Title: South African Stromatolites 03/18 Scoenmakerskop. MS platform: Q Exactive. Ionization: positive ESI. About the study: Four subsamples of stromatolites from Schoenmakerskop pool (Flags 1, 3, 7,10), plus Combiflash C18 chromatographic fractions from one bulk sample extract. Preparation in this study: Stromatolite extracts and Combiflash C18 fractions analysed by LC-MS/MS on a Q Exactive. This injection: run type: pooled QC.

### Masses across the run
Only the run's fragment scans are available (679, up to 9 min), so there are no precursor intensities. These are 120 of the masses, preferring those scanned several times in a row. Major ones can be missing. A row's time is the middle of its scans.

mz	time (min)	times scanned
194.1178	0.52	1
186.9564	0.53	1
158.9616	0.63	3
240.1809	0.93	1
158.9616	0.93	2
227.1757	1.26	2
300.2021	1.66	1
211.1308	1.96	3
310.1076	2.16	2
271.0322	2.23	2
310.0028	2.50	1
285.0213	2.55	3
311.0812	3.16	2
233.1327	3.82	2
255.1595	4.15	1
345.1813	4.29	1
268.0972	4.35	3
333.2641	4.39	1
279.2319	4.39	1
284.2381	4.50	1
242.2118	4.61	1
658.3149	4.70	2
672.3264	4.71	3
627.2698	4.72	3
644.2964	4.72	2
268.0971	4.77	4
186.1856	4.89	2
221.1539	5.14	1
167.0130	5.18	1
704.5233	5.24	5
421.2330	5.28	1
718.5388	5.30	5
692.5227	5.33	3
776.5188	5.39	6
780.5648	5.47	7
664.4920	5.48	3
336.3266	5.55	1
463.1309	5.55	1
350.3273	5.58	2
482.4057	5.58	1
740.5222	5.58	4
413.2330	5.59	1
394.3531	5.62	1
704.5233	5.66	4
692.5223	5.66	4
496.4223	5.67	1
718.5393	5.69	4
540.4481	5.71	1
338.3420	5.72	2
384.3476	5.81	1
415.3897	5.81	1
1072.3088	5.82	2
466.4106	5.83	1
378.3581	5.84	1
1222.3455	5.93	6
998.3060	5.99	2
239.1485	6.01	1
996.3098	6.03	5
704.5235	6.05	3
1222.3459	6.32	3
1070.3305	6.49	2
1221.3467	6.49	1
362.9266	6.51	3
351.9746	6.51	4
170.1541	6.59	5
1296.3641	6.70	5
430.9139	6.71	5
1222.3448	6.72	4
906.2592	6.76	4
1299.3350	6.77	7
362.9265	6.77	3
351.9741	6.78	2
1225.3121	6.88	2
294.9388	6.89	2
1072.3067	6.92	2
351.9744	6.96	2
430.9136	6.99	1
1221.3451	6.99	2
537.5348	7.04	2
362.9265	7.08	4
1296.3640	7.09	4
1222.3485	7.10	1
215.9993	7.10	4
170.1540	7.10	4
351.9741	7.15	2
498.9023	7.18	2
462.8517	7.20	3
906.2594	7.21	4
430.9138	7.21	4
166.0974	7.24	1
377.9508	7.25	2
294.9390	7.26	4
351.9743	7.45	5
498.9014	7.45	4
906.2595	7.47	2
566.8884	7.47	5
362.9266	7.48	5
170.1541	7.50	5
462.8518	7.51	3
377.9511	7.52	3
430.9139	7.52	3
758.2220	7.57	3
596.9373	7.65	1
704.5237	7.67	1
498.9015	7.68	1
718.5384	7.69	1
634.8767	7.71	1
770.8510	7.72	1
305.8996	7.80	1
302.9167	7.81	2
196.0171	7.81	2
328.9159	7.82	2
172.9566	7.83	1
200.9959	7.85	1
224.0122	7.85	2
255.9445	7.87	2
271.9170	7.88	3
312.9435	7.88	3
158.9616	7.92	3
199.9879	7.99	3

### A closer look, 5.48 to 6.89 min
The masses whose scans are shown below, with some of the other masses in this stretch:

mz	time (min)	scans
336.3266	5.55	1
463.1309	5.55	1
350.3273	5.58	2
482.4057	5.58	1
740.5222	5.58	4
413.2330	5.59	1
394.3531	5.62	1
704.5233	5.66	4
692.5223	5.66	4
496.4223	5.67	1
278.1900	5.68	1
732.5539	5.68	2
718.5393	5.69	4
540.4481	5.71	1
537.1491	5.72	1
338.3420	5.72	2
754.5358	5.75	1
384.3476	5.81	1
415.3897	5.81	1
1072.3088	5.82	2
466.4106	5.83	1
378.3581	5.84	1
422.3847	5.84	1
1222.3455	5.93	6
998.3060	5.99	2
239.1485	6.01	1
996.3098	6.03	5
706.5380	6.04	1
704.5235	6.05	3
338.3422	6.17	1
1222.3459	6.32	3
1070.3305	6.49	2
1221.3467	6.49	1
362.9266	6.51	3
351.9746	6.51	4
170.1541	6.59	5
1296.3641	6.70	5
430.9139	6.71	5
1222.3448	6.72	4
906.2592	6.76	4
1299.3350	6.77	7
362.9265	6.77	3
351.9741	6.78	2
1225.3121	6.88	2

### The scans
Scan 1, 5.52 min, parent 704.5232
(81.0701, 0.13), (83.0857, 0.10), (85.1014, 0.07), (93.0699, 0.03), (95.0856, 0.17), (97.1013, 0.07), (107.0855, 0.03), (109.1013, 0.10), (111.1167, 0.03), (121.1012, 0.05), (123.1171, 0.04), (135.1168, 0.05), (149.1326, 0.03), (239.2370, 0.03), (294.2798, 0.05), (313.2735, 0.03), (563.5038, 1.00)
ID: [M+H]+ of PE 33:1, C38H74NO8P (rule-based lipid annotation).
Assigned peaks: 81.0701 = C6H9+; 83.0857 = C6H11+; 85.1014 = C6H13+; 95.0856 = C7H11+; 97.1013 = C7H13+; 109.1013 = C8H13+; 121.1012 = C9H13+; 123.1171 = C9H15+; 135.1168 = C10H15+; 294.2798 = C19H36NO+; 563.5038 = C36H67O4+

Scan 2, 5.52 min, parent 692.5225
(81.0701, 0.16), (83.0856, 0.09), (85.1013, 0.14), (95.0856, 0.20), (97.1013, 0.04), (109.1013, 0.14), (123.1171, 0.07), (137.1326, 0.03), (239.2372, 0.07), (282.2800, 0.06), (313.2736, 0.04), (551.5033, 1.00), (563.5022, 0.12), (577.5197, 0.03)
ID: Lipid: PE 32:0 (C37H74NO8P, [M+H]+).
Assigned peaks: 81.0701 = C6H9+; 83.0856 = C6H11+; 85.1013 = C6H13+; 95.0856 = C7H11+; 97.1013 = C7H13+; 109.1013 = C8H13+; 123.1171 = C9H15+; 239.2372 = C16H31O+; 282.2800 = C18H36NO+; 313.2736 = C19H37O3+; 551.5033 = C35H67O4+; 563.5022 = C36H67O4+

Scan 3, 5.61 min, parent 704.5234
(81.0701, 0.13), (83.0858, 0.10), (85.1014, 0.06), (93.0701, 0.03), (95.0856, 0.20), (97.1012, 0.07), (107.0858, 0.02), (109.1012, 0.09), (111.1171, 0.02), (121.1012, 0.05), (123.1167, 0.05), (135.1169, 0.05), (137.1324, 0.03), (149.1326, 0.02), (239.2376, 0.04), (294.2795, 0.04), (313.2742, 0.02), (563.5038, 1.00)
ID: PE 33:1, C38H74NO8P, [M+H]+; phosphatidylethanolamine by its class-specific fragments.
Assigned peaks: 81.0701 = C6H9+; 83.0858 = C6H11+; 85.1014 = C6H13+; 95.0856 = C7H11+; 97.1012 = C7H13+; 109.1012 = C8H13+; 121.1012 = C9H13+; 123.1167 = C9H15+; 135.1169 = C10H15+; 563.5038 = C36H67O4+

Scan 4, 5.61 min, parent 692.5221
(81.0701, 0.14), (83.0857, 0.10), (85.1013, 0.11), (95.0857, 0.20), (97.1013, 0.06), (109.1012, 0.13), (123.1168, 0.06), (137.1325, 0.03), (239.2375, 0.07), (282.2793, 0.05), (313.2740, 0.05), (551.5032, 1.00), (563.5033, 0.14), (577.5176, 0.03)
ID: Level 3: PE 32:0 | C37H74NO8P | [M+H]+.
Assigned peaks: 81.0701 = C6H9+; 83.0857 = C6H11+; 85.1013 = C6H13+; 95.0857 = C7H11+; 97.1013 = C7H13+; 109.1012 = C8H13+; 123.1168 = C9H15+; 239.2375 = C16H31O+; 282.2793 = C18H36NO+; 313.2740 = C19H37O3+; 551.5032 = C35H67O4+; 563.5033 = C36H67O4+

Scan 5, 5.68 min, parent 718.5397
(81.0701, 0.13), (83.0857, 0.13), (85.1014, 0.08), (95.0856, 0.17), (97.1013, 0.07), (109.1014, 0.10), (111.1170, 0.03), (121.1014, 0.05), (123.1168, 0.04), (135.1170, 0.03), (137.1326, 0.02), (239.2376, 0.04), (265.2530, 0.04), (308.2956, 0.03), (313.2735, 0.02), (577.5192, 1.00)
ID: Fragments are those of a phosphatidylethanolamine. Mass fits PE 34:1, C39H76NO8P, as [M+H]+.
Assigned peaks: 81.0701 = C6H9+; 83.0857 = C6H11+; 85.1014 = C6H13+; 95.0856 = C7H11+; 97.1013 = C7H13+; 109.1014 = C8H13+; 121.1014 = C9H13+; 577.5192 = C37H69O4+

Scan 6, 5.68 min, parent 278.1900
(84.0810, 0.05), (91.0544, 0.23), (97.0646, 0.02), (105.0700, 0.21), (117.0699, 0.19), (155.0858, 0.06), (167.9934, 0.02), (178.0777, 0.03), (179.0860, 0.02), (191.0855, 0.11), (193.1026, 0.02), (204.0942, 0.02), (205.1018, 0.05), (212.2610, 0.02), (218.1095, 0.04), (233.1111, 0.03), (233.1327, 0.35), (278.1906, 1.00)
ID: The ion is C20H24N+.
Assigned peaks: 84.0810 = C5H10N+; 91.0544 = C7H7+; 105.0700 = C8H9+; 117.0699 = C9H9+; 155.0858 = C12H11+; 179.0860 = C14H11+ loss of C6H13N; 191.0855 = C15H11+ loss of C5H13N; 205.1018 = C16H13+ loss of C4H11N; 218.1095 = C17H14+•; 233.1327 = C18H17+ loss of C2H7N; 278.1906 = C20H24N+ (precursor)

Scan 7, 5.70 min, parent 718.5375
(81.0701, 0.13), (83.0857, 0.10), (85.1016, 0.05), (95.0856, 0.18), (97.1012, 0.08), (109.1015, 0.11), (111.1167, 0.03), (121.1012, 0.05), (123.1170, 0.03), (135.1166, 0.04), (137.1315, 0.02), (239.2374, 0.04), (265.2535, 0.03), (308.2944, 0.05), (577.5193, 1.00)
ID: PE 34:1, C39H76NO8P, [M+H]+; phosphatidylethanolamine by its class-specific fragments. Sum composition; the individual chains are not resolved.
Assigned peaks: 81.0701 = C6H9+; 83.0857 = C6H11+; 85.1016 = C6H13+; 95.0856 = C7H11+; 97.1012 = C7H13+; 109.1015 = C8H13+; 121.1012 = C9H13+; 308.2944 = C20H38NO+; 577.5193 = C37H69O4+

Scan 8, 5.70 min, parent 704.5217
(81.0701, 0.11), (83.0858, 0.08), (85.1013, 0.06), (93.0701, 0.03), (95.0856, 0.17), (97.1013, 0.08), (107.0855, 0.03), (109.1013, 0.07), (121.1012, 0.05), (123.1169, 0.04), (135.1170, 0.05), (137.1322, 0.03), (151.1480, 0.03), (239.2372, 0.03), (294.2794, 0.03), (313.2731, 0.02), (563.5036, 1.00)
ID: Lipid: PE 33:1 (C38H74NO8P, [M+H]+).
Assigned peaks: 81.0701 = C6H9+; 83.0858 = C6H11+; 85.1013 = C6H13+; 95.0856 = C7H11+; 97.1013 = C7H13+; 109.1013 = C8H13+; 121.1012 = C9H13+; 135.1170 = C10H15+; 563.5036 = C36H67O4+

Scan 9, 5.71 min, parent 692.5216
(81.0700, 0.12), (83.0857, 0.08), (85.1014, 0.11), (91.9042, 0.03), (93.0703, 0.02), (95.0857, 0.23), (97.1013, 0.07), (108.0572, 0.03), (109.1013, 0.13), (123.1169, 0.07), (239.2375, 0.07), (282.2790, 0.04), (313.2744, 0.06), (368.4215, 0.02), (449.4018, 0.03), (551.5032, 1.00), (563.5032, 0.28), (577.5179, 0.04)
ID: PE 32:0, C37H74NO8P, [M+H]+; phosphatidylethanolamine by its class-specific fragments. Only the total of carbons and double bonds is known.
Assigned peaks: 81.0700 = C6H9+; 83.0857 = C6H11+; 85.1014 = C6H13+; 95.0857 = C7H11+; 97.1013 = C7H13+; 109.1013 = C8H13+; 123.1169 = C9H15+; 239.2375 = C16H31O+; 282.2790 = C18H36NO+; 313.2744 = C19H37O3+; 551.5032 = C35H67O4+; 563.5032 = C36H67O4+

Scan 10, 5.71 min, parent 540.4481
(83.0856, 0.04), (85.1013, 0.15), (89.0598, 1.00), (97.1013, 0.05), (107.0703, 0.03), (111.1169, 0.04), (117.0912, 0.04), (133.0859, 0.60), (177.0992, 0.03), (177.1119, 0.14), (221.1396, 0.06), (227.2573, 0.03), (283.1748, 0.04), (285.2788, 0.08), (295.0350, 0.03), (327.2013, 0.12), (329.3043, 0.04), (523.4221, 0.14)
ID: Tentatively CCCCCCCCCCCCCCOCCOCCOCCOCCOCCOCCOCCO or a related isomer (C28H58O8, [M+NH4]+).
Assigned peaks: 85.1013 = C6H13+; 97.1013 = C7H13+; 283.1748 = C12H27O7+; 285.2788 = C18H37O2+; 327.2013 = C14H31O8+; 523.4221 = C28H59O8+ loss of NH3

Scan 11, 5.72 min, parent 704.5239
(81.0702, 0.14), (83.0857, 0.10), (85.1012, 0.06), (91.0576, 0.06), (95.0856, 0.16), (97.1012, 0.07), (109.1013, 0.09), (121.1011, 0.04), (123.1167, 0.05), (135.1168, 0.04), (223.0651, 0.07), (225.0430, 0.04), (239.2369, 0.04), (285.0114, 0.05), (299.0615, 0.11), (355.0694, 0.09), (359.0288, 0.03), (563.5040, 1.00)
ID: phosphatidylethanolamine; PE 33:1; C38H74NO8P; [M+H]+.
Assigned peaks: 81.0702 = C6H9+; 83.0857 = C6H11+; 85.1012 = C6H13+; 95.0856 = C7H11+; 97.1012 = C7H13+; 109.1013 = C8H13+; 121.1011 = C9H13+; 123.1167 = C9H15+; 135.1168 = C10H15+; 563.5040 = C36H67O4+

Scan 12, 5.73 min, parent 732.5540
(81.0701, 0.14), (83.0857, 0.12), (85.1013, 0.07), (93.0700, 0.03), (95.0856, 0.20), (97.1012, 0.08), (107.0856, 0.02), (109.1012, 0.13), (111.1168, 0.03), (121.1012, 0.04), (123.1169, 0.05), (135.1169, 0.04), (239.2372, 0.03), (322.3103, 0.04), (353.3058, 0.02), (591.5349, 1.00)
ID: [M+H]+ of PE 35:1, C40H78NO8P (rule-based lipid annotation).
Assigned peaks: 81.0701 = C6H9+; 83.0857 = C6H11+; 85.1013 = C6H13+; 95.0856 = C7H11+; 97.1012 = C7H13+; 109.1012 = C8H13+; 123.1169 = C9H15+; 322.3103 = C21H40NO+; 591.5349 = C38H71O4+

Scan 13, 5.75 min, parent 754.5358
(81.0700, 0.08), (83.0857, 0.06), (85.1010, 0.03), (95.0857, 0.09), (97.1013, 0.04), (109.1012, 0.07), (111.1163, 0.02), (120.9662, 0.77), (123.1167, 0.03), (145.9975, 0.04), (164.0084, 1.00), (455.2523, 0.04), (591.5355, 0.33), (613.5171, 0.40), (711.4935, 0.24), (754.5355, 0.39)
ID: Likely formula C40H78NO8P ([M+Na]+, ion C40H78NNaO8P+). Class: Glycerophospholipids.
Assigned peaks: 81.0700 = C6H9+; 83.0857 = C6H11+; 95.0857 = C7H11+; 97.1013 = C7H13+; 109.1012 = C8H13+; 164.0084 = C2H8NNaO4P+; 613.5171 = C38H70NaO4+; 711.4935 = C38H73NaO8P+ loss of C2H5N; 754.5355 = C40H78NNaO8P+ (precursor)

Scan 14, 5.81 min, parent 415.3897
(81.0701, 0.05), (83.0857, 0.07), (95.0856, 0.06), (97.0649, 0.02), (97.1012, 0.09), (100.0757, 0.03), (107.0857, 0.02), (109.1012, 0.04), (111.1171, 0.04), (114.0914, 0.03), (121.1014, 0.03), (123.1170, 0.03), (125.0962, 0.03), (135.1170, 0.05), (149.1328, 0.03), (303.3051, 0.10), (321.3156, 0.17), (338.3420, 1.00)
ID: Best ion formula, uncertain: C24H51N2O3+.
Assigned peaks: 81.0701 = C6H9+; 83.0857 = C6H11+; 95.0856 = C7H11+; 97.1012 = C7H13+; 135.1170 = C10H15+; 303.3051 = C22H39+; 321.3156 = C22H41O+; 338.3420 = C22H44NO+ loss of C2H7NO2

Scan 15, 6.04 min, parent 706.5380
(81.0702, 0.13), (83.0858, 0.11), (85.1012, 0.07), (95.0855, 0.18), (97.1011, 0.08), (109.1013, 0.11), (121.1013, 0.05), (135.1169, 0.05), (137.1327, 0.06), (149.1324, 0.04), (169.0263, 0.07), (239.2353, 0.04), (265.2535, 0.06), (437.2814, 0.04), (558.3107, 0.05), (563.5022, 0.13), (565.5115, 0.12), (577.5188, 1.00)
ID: Likely formula C38H73O8P ([M+NH4]+, ion C38H77NO8P+).
Assigned peaks: 81.0702 = C6H9+; 83.0858 = C6H11+; 85.1012 = C6H13+; 95.0855 = C7H11+; 97.1011 = C7H13+; 109.1013 = C8H13+; 121.1013 = C9H13+; 135.1169 = C10H15+; 137.1327 = C10H17+; 169.0263 = C4H10O5P+; 265.2535 = C18H33O+; 563.5022 = C36H67O4+; 577.5188 = C37H69O4+

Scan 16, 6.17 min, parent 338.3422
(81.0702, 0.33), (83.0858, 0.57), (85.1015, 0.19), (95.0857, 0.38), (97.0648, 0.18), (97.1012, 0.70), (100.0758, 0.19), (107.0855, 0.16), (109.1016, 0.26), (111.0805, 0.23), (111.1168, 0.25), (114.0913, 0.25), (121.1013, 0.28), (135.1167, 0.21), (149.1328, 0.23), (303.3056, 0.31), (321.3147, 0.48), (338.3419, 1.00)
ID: Likely formula C22H43NO ([M+H]+, ion C22H44NO+). Class: Fatty Acyls.
Assigned peaks: 81.0702 = C6H9+; 83.0858 = C6H11+; 85.1015 = C6H13+; 95.0857 = C7H11+; 97.0648 = C6H9O+; 97.1012 = C7H13+; 100.0758 = C5H10NO+; 107.0855 = C8H11+; 109.1016 = C8H13+; 111.0805 = C7H11O+; 111.1168 = C8H15+; 114.0913 = C6H12NO+; 121.1013 = C9H13+; 135.1167 = C10H15+; 149.1328 = C11H17+; 303.3056 = C22H39+ loss of H2O + NH3; 321.3147 = C22H41O+ loss of NH3; 338.3419 = C22H44NO+ (precursor)

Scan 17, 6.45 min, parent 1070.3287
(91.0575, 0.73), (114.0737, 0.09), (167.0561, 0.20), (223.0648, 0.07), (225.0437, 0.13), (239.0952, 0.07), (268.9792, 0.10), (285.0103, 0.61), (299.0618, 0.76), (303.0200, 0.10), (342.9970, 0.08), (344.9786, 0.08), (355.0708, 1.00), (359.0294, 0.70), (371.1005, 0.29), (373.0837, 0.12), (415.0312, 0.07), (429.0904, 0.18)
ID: Likely siloxane background ion.

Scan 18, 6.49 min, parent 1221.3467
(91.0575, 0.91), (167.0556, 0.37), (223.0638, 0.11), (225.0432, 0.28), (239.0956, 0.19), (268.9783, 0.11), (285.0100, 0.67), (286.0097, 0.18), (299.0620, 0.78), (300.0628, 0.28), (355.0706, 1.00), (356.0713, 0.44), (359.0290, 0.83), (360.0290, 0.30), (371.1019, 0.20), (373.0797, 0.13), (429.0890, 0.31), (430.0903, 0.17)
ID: Likely siloxane background ion.

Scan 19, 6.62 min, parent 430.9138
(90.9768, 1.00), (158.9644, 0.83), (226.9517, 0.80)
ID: Likely salt cluster ion.

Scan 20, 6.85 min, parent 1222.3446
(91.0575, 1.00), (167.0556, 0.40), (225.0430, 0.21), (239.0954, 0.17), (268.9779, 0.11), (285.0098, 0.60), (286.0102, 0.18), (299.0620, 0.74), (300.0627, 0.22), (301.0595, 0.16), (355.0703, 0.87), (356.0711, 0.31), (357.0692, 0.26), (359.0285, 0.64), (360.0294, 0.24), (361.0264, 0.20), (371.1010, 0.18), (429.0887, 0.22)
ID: Likely siloxane background ion.

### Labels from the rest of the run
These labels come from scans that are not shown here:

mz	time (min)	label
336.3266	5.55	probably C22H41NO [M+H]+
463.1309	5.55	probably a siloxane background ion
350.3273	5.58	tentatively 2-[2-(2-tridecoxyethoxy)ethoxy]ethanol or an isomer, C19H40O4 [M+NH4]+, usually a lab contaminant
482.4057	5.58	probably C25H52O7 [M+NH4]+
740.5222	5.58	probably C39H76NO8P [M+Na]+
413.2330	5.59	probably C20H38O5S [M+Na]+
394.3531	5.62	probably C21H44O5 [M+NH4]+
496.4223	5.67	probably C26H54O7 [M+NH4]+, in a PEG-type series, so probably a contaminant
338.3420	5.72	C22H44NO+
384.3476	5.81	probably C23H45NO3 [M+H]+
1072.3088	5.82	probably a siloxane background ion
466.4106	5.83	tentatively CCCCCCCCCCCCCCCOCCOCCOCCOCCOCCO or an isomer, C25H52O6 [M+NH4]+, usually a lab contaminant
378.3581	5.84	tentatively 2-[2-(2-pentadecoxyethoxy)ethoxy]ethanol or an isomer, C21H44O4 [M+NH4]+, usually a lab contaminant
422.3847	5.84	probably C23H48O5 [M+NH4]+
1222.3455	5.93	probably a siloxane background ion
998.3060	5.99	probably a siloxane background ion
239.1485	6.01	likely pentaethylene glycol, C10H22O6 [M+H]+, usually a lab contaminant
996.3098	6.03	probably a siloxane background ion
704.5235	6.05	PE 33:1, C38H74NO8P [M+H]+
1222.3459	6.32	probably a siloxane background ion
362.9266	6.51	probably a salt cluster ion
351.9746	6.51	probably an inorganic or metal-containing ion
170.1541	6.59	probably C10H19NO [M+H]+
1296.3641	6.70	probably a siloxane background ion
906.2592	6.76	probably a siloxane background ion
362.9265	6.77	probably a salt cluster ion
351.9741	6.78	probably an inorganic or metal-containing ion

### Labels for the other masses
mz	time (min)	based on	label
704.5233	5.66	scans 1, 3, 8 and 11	PE 33:1, C38H74NO8P [M+H]+
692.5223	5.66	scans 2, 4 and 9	PE 32:0, C37H74NO8P [M+H]+
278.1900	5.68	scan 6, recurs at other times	C20H24N+ (perhaps background, or a peak's tail)
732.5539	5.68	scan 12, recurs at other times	PE 35:1, C40H78NO8P [M+H]+ (perhaps background, or a peak's tail)
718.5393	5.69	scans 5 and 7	PE 34:1, C39H76NO8P [M+H]+
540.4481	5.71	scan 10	tentatively CCCCCCCCCCCCCCOCCOCCOCCOCCOCCOCCOCCO or an isomer, C28H58O8 [M+NH4]+, usually a lab contaminant
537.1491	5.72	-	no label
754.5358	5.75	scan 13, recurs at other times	probably C40H78NO8P [M+Na]+ (perhaps background, or a peak's tail)
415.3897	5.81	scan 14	tentatively C24H51N2O3+
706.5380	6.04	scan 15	probably C38H73O8P [M+NH4]+
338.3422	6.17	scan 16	probably C22H43NO [M+H]+
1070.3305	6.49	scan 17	probably a siloxane background ion
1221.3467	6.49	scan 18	probably a siloxane background ion
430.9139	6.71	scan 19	probably a salt cluster ion
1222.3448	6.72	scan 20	probably a siloxane background ion
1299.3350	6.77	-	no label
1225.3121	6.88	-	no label